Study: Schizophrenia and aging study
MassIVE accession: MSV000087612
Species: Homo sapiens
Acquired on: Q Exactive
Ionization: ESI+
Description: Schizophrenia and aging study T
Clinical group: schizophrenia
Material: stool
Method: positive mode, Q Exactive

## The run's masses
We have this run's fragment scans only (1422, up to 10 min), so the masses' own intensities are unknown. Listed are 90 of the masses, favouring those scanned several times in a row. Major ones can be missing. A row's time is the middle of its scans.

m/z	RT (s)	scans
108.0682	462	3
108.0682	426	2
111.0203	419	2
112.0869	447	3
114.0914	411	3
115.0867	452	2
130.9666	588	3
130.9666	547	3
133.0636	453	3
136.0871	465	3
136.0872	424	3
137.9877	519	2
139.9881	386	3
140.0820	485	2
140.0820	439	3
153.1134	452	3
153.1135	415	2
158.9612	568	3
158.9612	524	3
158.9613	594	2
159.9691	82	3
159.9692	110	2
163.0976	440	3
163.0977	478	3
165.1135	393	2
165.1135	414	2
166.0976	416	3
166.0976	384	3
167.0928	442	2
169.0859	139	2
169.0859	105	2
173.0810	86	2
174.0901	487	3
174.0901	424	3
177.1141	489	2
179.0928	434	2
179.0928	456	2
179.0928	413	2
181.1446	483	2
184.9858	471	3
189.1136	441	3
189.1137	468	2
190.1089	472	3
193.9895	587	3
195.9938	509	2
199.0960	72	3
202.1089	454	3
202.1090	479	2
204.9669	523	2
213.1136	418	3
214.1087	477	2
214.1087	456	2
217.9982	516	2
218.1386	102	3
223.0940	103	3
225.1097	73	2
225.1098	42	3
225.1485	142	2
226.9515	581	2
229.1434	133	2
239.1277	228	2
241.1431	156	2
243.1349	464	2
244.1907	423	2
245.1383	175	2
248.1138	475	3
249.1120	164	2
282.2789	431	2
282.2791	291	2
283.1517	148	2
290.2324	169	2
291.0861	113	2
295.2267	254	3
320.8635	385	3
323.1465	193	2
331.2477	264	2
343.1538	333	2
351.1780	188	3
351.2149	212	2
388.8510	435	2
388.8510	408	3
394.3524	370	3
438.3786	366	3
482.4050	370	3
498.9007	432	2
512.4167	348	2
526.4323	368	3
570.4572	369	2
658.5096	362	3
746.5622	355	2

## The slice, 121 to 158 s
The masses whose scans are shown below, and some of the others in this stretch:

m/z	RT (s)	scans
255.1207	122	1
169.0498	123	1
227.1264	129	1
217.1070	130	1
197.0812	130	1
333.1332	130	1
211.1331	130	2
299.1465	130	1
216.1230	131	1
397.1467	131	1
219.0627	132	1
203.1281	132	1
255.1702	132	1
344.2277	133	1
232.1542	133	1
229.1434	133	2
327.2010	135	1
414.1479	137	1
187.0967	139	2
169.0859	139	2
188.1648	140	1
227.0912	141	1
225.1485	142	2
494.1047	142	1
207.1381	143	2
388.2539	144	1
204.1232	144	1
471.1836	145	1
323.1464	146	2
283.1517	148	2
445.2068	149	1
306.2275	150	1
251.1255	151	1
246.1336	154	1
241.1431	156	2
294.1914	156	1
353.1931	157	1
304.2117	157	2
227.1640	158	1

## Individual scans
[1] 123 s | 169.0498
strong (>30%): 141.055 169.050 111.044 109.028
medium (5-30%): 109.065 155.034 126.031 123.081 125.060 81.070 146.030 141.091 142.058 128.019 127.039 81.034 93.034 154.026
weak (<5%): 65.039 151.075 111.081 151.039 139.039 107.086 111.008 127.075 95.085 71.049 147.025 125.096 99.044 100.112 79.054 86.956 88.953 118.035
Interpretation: Ion C8H9O4+, likely [M+H]+ of C8H8O4; structure open.
Peak formulas, by exact mass:
- 65.039 C5H5+ (C3H4O4 lost)
- 81.034 C5H5O+ (C3H4O3 lost)
- 81.070 C6H9+ (C2O4 lost)
- 93.034 C6H5O+ (C2H4O3 lost)
- 109.028 C6H5O2+ (C2H4O2 lost)
- 111.044 C6H7O2+ (C2H2O2 lost)
- 125.060 C7H9O2+ (CO2 lost)
- 126.031 C6H6O3+•
- 127.039 C6H7O3+ (C2H2O lost)
- 141.055 C7H9O3+ (CO lost)
- 155.034 C7H7O4+ (CH2 lost)
- 169.050 C8H9O4+ precursor
Ranked candidates for C8H8O4 [M+H]+:
- 2,6-Dimethoxyquinone, COC1=CC(=O)C=C(OC)C1=O, p=0.25
- 2,5-Dimethoxy-1,4-benzoquinone, COC1=CC(=O)C(OC)=CC1=O, p=0.19
- 2,3-Dimethoxy-1,4-benzoquinone, COC1=C(OC)C(=O)C=CC1=O, p=0.07
- 4,5-dimethoxycyclohexa-3,5-diene-1,2-dione, COC1=CC(=O)C(=O)C=C1OC, p=0.04
- 3,5-dimethoxycyclohexa-3,5-diene-1,2-dione, COC1=CC(=O)C(=O)C(OC)=C1, p=0.03
- none of these, p=0.42

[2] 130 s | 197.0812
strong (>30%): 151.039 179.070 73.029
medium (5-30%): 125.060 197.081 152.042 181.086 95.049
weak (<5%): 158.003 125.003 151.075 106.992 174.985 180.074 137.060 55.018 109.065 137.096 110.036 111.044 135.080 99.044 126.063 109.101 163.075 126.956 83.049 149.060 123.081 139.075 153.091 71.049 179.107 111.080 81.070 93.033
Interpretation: Ion C10H13O4+, likely [M+H]+ of C10H12O4; structure open.
Peak formulas, by exact mass:
- 73.029 C3H5O2+ (C7H8O2 lost)
- 95.049 C6H7O+ (C4H6O3 lost)
- 125.060 C7H9O2+ (C3H4O2 lost)
- 151.039 C8H7O3+ (C2H6O lost)
- 179.070 C10H11O3+ (H2O lost)
- 197.081 C10H13O4+ precursor
Ranked candidates for C10H12O4 [M+H]+:
- beta-Hydroxypropiovanillone, COc1cc(C(=O)CCO)ccc1O, p=0.12
- none of these, p=0.88

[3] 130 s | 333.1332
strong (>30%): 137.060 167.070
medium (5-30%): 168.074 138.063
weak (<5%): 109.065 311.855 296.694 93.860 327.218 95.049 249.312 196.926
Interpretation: Composition C18H21O6+; not identified further.
Peak formulas, by exact mass:
- 137.060 C8H9O2+ (C10H12O4 lost)
- 167.070 C9H11O3+ (C9H10O3 lost)

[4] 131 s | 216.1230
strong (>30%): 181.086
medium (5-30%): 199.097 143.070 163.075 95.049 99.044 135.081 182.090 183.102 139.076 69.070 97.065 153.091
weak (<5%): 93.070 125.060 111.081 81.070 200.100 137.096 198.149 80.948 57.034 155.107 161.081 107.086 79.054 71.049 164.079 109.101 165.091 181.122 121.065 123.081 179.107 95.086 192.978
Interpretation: Composition C10H18NO4+; not identified further.
Peak formulas, by exact mass:
- 69.070 C5H9+ (C5H9NO4 lost)
- 93.070 C7H9+ (C3H9NO4 lost)
- 95.049 C6H7O+ (C4H11NO3 lost)
- 97.065 C6H9O+ (C4H9NO3 lost)
- 99.044 C5H7O2+ (C5H11NO2 lost)
- 111.081 C7H11O+ (C3H7NO3 lost)
- 125.060 C7H9O2+ (C3H9NO2 lost)
- 135.081 C9H11O+
- 139.076 C8H11O2+ (C2H7NO2 lost)
- 143.070 C7H11O3+ (C3H7NO lost)
- 153.091 C9H13O2+ (CH5NO2 lost)
- 163.075 C10H11O2+ (2 H2O + NH3 lost)
- 181.086 C10H13O3+ (H2O + NH3 lost)
- 199.097 C10H15O4+ (NH3 lost)

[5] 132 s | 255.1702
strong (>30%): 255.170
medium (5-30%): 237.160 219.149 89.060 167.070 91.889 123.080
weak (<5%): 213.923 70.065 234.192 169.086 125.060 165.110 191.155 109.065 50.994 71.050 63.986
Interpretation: Best ion formula, uncertain: C13H23N2O3+.
Peak formulas, by exact mass:
- 70.065 C4H8N+ (C9H15NO3 lost)
- 71.050 C4H7O+ (C9H16N2O2 lost)
- 109.065 C7H9O+ (C6H14N2O2 lost)
- 123.080 C8H11O+ (C5H12N2O2 lost)
- 125.060 C7H9O2+ (C6H14N2O lost)
- 167.070 C9H11O3+ (C4H12N2 lost)
- 169.086 C9H13O3+ (C4H10N2 lost)
- 191.155 C12H19N2+ (CH2O2 + H2O lost)
- 219.149 C13H19N2O+ (2 H2O lost)
- 237.160 C13H21N2O2+ (H2O lost)
- 255.170 C13H23N2O3+ precursor

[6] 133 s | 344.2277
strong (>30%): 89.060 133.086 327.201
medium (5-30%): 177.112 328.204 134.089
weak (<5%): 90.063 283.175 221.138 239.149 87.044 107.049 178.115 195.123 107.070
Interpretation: Best structure, with high confidence: heptaethylene glycol, OCCOCCOCCOCCOCCOCCOCCO (C14H30O8, [M+NH4]+).
Peak formulas, by exact mass:
- 89.060 C4H9O2+ (*CCOCCO)
- 133.086 C6H13O3+ (*CCOCCOCCO)
- 177.112 C8H17O4+ (*CCOCCOCCOCCO)
- 327.201 C14H31O8+ (NH3 lost)
Ranked candidates for C14H30O8 [M+NH4]+:
- heptaethylene glycol, OCCOCCOCCOCCOCCOCCOCCO, p=0.96
- none of these, p=0.04

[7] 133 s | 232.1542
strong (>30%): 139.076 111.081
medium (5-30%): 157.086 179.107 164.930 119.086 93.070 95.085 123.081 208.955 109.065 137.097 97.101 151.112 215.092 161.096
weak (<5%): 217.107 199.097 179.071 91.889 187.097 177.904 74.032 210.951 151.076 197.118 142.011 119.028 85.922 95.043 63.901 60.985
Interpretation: Ion C11H22NO4+, likely [M+NH4]+ of C11H18O4; structure open.
Peak formulas, by exact mass:
- 93.070 C7H9+
- 95.085 C7H11+ (C4H11NO4 lost)
- 97.101 C7H13+ (C4H9NO4 lost)
- 109.065 C7H9O+
- 111.081 C7H11O+ (C4H11NO3 lost)
- 119.086 C9H11+
- 123.081 C8H11O+
- 137.097 C9H13O+
- 139.076 C8H11O2+
- 151.112 C10H15O+
- 157.086 C8H13O3+ (C3H9NO lost)
- 161.096 C11H13O+
- 179.107 C11H15O2+ (2 H2O + NH3 lost)

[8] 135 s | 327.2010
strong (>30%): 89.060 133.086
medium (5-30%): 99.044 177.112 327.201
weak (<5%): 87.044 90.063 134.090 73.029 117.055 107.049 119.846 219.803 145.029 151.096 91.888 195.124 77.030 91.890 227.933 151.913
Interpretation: Appears at about the same time as scan 6, and together they fit one molecule, C14H30O8, as [M+NH4]+ there and [M+H]+ here. Best structure, with high confidence: heptaethylene glycol, OCCOCCOCCOCCOCCOCCOCCO (C14H30O8, [M+H]+). Class: Organooxygen compounds.
Peak formulas, by exact mass:
- 89.060 C4H9O2+ (*CCOCCO)
- 99.044 C5H7O2+
- 133.086 C6H13O3+ (*CCOCCOCCO)
- 177.112 C8H17O4+ (*CCOCCOCCOCCO)
- 327.201 C14H31O8+ precursor
Ranked candidates for C14H30O8 [M+H]+:
- heptaethylene glycol, OCCOCCOCCOCCOCCOCCOCCO, p=0.99
- none of these, p=0.01

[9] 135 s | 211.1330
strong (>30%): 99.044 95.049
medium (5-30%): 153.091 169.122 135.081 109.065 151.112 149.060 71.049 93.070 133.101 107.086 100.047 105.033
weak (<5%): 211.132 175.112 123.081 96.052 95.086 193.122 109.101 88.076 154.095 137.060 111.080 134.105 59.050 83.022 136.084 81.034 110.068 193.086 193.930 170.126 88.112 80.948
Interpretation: Composition C12H19O3+; not identified further.
Peak formulas, by exact mass:
- 71.049 C4H7O+ (C8H12O2 lost)
- 93.070 C7H9+ (C5H10O3 lost)
- 95.049 C6H7O+ (C6H12O2 lost)
- 95.086 C7H11+ (C5H8O3 lost)
- 99.044 C5H7O2+ (C7H12O lost)
- 105.033 C7H5O+
- 107.086 C8H11+ (C4H8O3 lost)
- 109.065 C7H9O+ (C5H10O2 lost)
- 123.081 C8H11O+ (C4H8O2 lost)
- 133.101 C10H13+ (C2H6O3 lost)
- 135.081 C9H11O+ (C3H8O2 lost)
- 149.060 C9H9O2+
- 151.112 C10H15O+ (C2H4O2 lost)
- 153.091 C9H13O2+ (C3H6O lost)
- 169.122 C10H17O2+ (C2H2O lost)
- 175.112 C12H15O+ (2 H2O lost)
- 211.132 C12H19O3+ precursor

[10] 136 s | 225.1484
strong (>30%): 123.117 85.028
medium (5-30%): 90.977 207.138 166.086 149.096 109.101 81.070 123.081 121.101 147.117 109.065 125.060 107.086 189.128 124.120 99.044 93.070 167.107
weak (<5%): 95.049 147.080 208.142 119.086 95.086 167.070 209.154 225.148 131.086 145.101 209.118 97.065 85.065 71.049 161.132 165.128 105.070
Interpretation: Composition C13H21O3+; not identified further.
Peak formulas, by exact mass:
- 81.070 C6H9+ (C7H12O3 lost)
- 85.028 C4H5O2+ (C9H16O lost)
- 93.070 C7H9+ (C6H12O3 lost)
- 95.049 C6H7O+ (C7H14O2 lost)
- 95.086 C7H11+ (C6H10O3 lost)
- 99.044 C5H7O2+ (C8H14O lost)
- 107.086 C8H11+ (C5H10O3 lost)
- 109.065 C7H9O+ (C6H12O2 lost)
- 109.101 C8H13+ (C5H8O3 lost)
- 119.086 C9H11+ (C4H10O3 lost)
- 121.101 C9H13+ (C4H8O3 lost)
- 123.081 C8H11O+ (C5H10O2 lost)
- 123.117 C9H15+ (C4H6O3 lost)
- 125.060 C7H9O2+ (C6H12O lost)
- 147.080 C10H11O+
- 147.117 C11H15+ (C2H6O3 lost)
- 149.096 C10H13O+ (C3H8O2 lost)
- 167.070 C9H11O3+ (C4H10 lost)
- 167.107 C10H15O2+ (C3H6O lost)
- 189.128 C13H17O+ (2 H2O lost)
- 207.138 C13H19O2+ (H2O lost)
- 225.148 C13H21O3+ precursor

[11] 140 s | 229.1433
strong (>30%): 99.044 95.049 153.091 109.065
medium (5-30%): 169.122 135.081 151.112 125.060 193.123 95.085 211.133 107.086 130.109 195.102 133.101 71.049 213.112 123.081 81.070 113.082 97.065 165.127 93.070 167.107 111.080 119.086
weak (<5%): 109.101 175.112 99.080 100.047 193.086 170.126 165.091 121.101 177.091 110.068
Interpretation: Ion C12H21O4+, likely [M+H]+ of C12H20O4; structure open.
Peak formulas, by exact mass:
- 71.049 C4H7O+ (C8H14O3 lost)
- 81.070 C6H9+ (C6H12O4 lost)
- 93.070 C7H9+ (C5H12O4 lost)
- 95.049 C6H7O+ (C6H14O3 lost)
- 95.085 C7H11+ (C5H10O4 lost)
- 97.065 C6H9O+ (C6H12O3 lost)
- 99.044 C5H7O2+ (C7H14O2 lost)
- 99.080 C6H11O+ (C6H10O3 lost)
- 107.086 C8H11+ (C4H10O4 lost)
- 109.065 C7H9O+ (C5H12O3 lost)
- 109.101 C8H13+ (C4H8O4 lost)
- 111.080 C7H11O+ (C5H10O3 lost)
- 119.086 C9H11+
- 123.081 C8H11O+ (C4H10O3 lost)
- 125.060 C7H9O2+ (C5H12O2 lost)
- 133.101 C10H13+
- 135.081 C9H11O+
- 151.112 C10H15O+ (C2H6O3 lost)
- 153.091 C9H13O2+ (C3H8O2 lost)
- 165.127 C11H17O+ (CH2O2 + H2O lost)
- 167.107 C10H15O2+ (C2H6O2 lost)
- 169.122 C10H17O2+ (C2H4O2 lost)
- 175.112 C12H15O+ (3 H2O lost)
- 193.123 C12H17O2+ (2 H2O lost)
- 195.102 C11H15O3+
- 211.133 C12H19O3+ (H2O lost)
- 213.112 C11H17O4+ (CH4 lost)

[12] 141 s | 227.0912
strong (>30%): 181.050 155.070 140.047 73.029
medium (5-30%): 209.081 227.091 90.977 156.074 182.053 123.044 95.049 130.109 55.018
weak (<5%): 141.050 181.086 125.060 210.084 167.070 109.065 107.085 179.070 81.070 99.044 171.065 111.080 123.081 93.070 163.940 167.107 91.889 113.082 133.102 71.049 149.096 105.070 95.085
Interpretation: Ion C11H15O5+, likely [M+H]+ of C11H14O5; structure open.
Peak formulas, by exact mass:
- 55.018 C3H3O+ (C8H12O4 lost)
- 73.029 C3H5O2+ (C8H10O3 lost)
- 95.049 C6H7O+ (C5H8O4 lost)
- 123.044 C7H7O2+ (C4H8O3 lost)
- 140.047 C7H8O3+•
- 155.070 C8H11O3+ (C3H4O2 lost)
- 181.050 C9H9O4+ (C2H6O lost)
- 181.086 C10H13O3+ (CH2O2 lost)
- 209.081 C11H13O4+ (H2O lost)
- 227.091 C11H15O5+ precursor
Ranked candidates for C11H14O5 [M+H]+:
- COc1cc(C(=O)CCO)cc(OC)c1O, p=0.44
- COc1cc(C(=O)CCO)cc(CO)c1O, p=0.03
- none of these, p=0.53

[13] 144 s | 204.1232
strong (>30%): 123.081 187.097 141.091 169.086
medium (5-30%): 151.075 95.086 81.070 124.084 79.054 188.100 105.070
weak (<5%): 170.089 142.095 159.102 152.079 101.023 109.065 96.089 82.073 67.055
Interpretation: Composition C9H18NO4+; not identified further.
Peak formulas, by exact mass:
- 79.054 C6H7+
- 81.070 C6H9+ (C3H9NO4 lost)
- 95.086 C7H11+ (C2H7NO4 lost)
- 105.070 C8H9+
- 123.081 C8H11O+
- 141.091 C8H13O2+ (CH5NO2 lost)
- 151.075 C9H11O2+ (2 H2O + NH3 lost)
- 169.086 C9H13O3+ (H2O + NH3 lost)
- 187.097 C9H15O4+ (NH3 lost)

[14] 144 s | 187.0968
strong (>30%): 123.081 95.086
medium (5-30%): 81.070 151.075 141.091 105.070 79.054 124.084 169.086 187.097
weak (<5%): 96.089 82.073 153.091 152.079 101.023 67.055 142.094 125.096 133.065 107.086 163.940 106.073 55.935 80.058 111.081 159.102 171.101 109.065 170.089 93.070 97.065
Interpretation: Composition C9H15O4+; not identified further.
Peak formulas, by exact mass:
- 79.054 C6H7+ (C3H8O4 lost)
- 81.070 C6H9+ (C3H6O4 lost)
- 95.086 C7H11+ (C2H4O4 lost)
- 105.070 C8H9+
- 123.081 C8H11O+ (CH2O2 + H2O lost)
- 141.091 C8H13O2+ (CH2O2 lost)
- 151.075 C9H11O2+ (2 H2O lost)
- 169.086 C9H13O3+ (H2O lost)
- 187.097 C9H15O4+ precursor

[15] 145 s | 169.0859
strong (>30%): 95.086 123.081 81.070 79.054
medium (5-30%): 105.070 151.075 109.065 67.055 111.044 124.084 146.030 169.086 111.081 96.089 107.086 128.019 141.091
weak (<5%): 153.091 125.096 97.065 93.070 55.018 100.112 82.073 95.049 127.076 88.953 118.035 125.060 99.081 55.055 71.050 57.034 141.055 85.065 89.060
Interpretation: Composition C9H13O3+; not identified further.
Peak formulas, by exact mass:
- 55.018 C3H3O+ (C6H10O2 lost)
- 67.055 C5H7+ (C4H6O3 lost)
- 79.054 C6H7+ (C3H6O3 lost)
- 81.070 C6H9+ (C3H4O3 lost)
- 93.070 C7H9+ (C2H4O3 lost)
- 95.086 C7H11+ (C2H2O3 lost)
- 97.065 C6H9O+ (C3H4O2 lost)
- 105.070 C8H9+ (CH2O2 + H2O lost)
- 107.086 C8H11+ (CH2O3 lost)
- 109.065 C7H9O+ (C2H4O2 lost)
- 111.044 C6H7O2+ (C3H6O lost)
- 111.081 C7H11O+ (C2H2O2 lost)
- 123.081 C8H11O+ (CH2O2 lost)
- 125.096 C8H13O+ (CO2 lost)
- 141.091 C8H13O2+ (CO lost)
- 151.075 C9H11O2+ (H2O lost)
- 169.086 C9H13O3+ precursor

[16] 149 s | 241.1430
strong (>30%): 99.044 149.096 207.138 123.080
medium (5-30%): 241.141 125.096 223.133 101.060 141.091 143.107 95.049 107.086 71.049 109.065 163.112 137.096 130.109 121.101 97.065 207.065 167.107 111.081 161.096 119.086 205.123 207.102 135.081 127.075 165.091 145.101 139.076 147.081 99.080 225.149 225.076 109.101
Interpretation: Composition C13H21O4+; not identified further.
Peak formulas, by exact mass:
- 71.049 C4H7O+ (C9H14O3 lost)
- 95.049 C6H7O+ (C7H14O3 lost)
- 97.065 C6H9O+ (C7H12O3 lost)
- 99.044 C5H7O2+ (C8H14O2 lost)
- 99.080 C6H11O+ (C7H10O3 lost)
- 101.060 C5H9O2+ (C8H12O2 lost)
- 107.086 C8H11+ (C5H10O4 lost)
- 109.065 C7H9O+ (C6H12O3 lost)
- 109.101 C8H13+ (C5H8O4 lost)
- 111.081 C7H11O+ (C6H10O3 lost)
- 119.086 C9H11+ (C4H10O4 lost)
- 121.101 C9H13+ (C4H8O4 lost)
- 123.080 C8H11O+ (C5H10O3 lost)
- 125.096 C8H13O+ (C5H8O3 lost)
- 127.075 C7H11O2+ (C6H10O2 lost)
- 135.081 C9H11O+ (C4H10O3 lost)
- 137.096 C9H13O+ (C4H8O3 lost)
- 139.076 C8H11O2+ (C5H10O2 lost)
- 141.091 C8H13O2+ (C5H8O2 lost)
- 143.107 C8H15O2+ (C5H6O2 lost)
- 145.101 C11H13+
- 147.081 C10H11O+
- 149.096 C10H13O+ (C3H8O3 lost)
- 161.096 C11H13O+
- 163.112 C11H15O+ (C2H6O3 lost)
- 165.091 C10H13O2+ (C3H8O2 lost)
- 167.107 C10H15O2+ (C3H6O2 lost)
- 205.123 C13H17O2+ (2 H2O lost)
- 207.102 C12H15O3+
- 223.133 C13H19O3+ (H2O lost)
- 241.141 C13H21O4+ precursor

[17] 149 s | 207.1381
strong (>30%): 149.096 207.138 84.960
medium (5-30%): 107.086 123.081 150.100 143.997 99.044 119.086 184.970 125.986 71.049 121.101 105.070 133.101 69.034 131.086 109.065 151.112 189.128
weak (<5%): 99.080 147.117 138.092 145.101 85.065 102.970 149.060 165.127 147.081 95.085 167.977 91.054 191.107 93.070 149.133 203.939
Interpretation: Composition C13H19O2+; not identified further.
Peak formulas, by exact mass:
- 69.034 C4H5O+ (C9H14O lost)
- 71.049 C4H7O+ (C9H12O lost)
- 85.065 C5H9O+ (C8H10O lost)
- 99.044 C5H7O2+ (C8H12 lost)
- 99.080 C6H11O+ (C7H8O lost)
- 105.070 C8H9+ (C5H10O2 lost)
- 107.086 C8H11+ (C5H8O2 lost)
- 109.065 C7H9O+ (C6H10O lost)
- 119.086 C9H11+ (C4H8O2 lost)
- 121.101 C9H13+ (C4H6O2 lost)
- 123.081 C8H11O+ (C5H8O lost)
- 131.086 C10H11+ (C3H8O2 lost)
- 133.101 C10H13+ (C3H6O2 lost)
- 145.101 C11H13+ (C2H6O2 lost)
- 147.117 C11H15+ (C2H4O2 lost)
- 149.096 C10H13O+ (C3H6O lost)
- 151.112 C10H15O+ (C3H4O lost)
- 189.128 C13H17O+ (H2O lost)
- 207.138 C13H19O2+ precursor

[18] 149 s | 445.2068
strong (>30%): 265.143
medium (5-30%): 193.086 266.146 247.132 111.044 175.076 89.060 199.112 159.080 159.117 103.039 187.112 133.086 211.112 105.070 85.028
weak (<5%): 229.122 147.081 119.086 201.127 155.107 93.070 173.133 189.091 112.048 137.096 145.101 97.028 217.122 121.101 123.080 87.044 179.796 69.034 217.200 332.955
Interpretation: [M+H]+ of C21H32O10; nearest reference OC1(C=CC(C)=CC(=O)O)C2(C)COC1(C)CC(OC1OC(CO)C(O)C(O)C1O)C2, or a close isomer.
Peak formulas, by exact mass:
- 85.028 C4H5O2+
- 105.070 C8H9+
- 111.044 C6H7O2+
- 119.086 C9H11+
- 121.101 C9H13+
- 123.080 C8H11O+
- 145.101 C11H13+
- 147.081 C10H11O+
- 159.080 C11H11O+
- 159.117 C12H15+
- 173.133 C13H17+
- 175.076 C11H11O2+
- 187.112 C13H15O+
- 189.091 C12H13O2+
- 193.086 C11H13O3+
- 199.112 C14H15O+
- 201.127 C14H17O+
- 211.112 C15H15O+
- 217.122 C14H17O2+
- 229.122 C15H17O2+
- 247.132 C15H19O3+ (C6H14O7 lost)
- 265.143 C15H21O4+ (C6H12O6 lost)

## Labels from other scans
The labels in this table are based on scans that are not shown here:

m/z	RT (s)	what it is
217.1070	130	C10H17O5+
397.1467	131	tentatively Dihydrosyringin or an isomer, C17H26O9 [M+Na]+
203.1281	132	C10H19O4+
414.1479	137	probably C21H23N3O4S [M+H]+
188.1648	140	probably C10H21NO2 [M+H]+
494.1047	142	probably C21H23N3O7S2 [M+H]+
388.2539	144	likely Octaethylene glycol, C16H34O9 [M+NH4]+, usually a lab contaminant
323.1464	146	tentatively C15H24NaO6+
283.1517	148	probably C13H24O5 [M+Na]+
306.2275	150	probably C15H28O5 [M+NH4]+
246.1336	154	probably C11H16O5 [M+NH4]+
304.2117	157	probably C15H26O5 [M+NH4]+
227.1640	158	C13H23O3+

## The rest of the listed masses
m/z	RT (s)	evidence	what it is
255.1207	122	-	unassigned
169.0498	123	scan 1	probably C8H8O4 [M+H]+
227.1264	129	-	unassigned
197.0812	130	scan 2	probably C10H12O4 [M+H]+
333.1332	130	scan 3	C18H21O6+
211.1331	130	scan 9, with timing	probably [M+H-H2O]+ of the molecule that gives 229.1434 (C12H20O4)
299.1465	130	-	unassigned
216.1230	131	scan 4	C10H18NO4+
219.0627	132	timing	probably [M+Na]+ of the molecule that gives 197.0812 (C10H12O4)
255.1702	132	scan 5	tentatively C13H23N2O3+
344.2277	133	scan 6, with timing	probably [M+NH4]+ of the molecule that gives 327.2010 (heptaethylene glycol), usually a lab contaminant
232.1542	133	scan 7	probably C11H18O4 [M+NH4]+
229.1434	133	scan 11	probably C12H20O4 [M+H]+
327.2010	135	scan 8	heptaethylene glycol, C14H30O8 [M+H]+, usually a lab contaminant
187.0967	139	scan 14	C9H15O4+
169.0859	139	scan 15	C9H13O3+
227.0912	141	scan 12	probably C11H14O5 [M+H]+
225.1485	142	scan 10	C13H21O3+
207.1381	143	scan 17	C13H19O2+
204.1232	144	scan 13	C9H18NO4+
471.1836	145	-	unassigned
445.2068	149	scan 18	tentatively CC(C=CC1(O)C2(C)COC1(C)CC(OC1OC(CO)C(O)C(O)C1O)C2)=CC(=O)O or an isomer, C21H32O10 [M+H]+
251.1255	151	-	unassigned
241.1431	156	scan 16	C13H21O4+
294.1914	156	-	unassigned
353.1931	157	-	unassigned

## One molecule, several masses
- At 130 s, 2 masses probably come from one molecule, C10H12O4: 197.0812 [M+H]+ and 219.0627 [M+Na]+.
- At 133 s, 2 masses probably come from one molecule, C12H20O4: 229.1434 [M+H]+ and 211.1331 [M+H-H2O]+.
- At 135 s, 2 masses probably come from one molecule, heptaethylene glycol (C14H30O8), usually a lab contaminant: 327.2010 [M+H]+ and 344.2277 [M+NH4]+.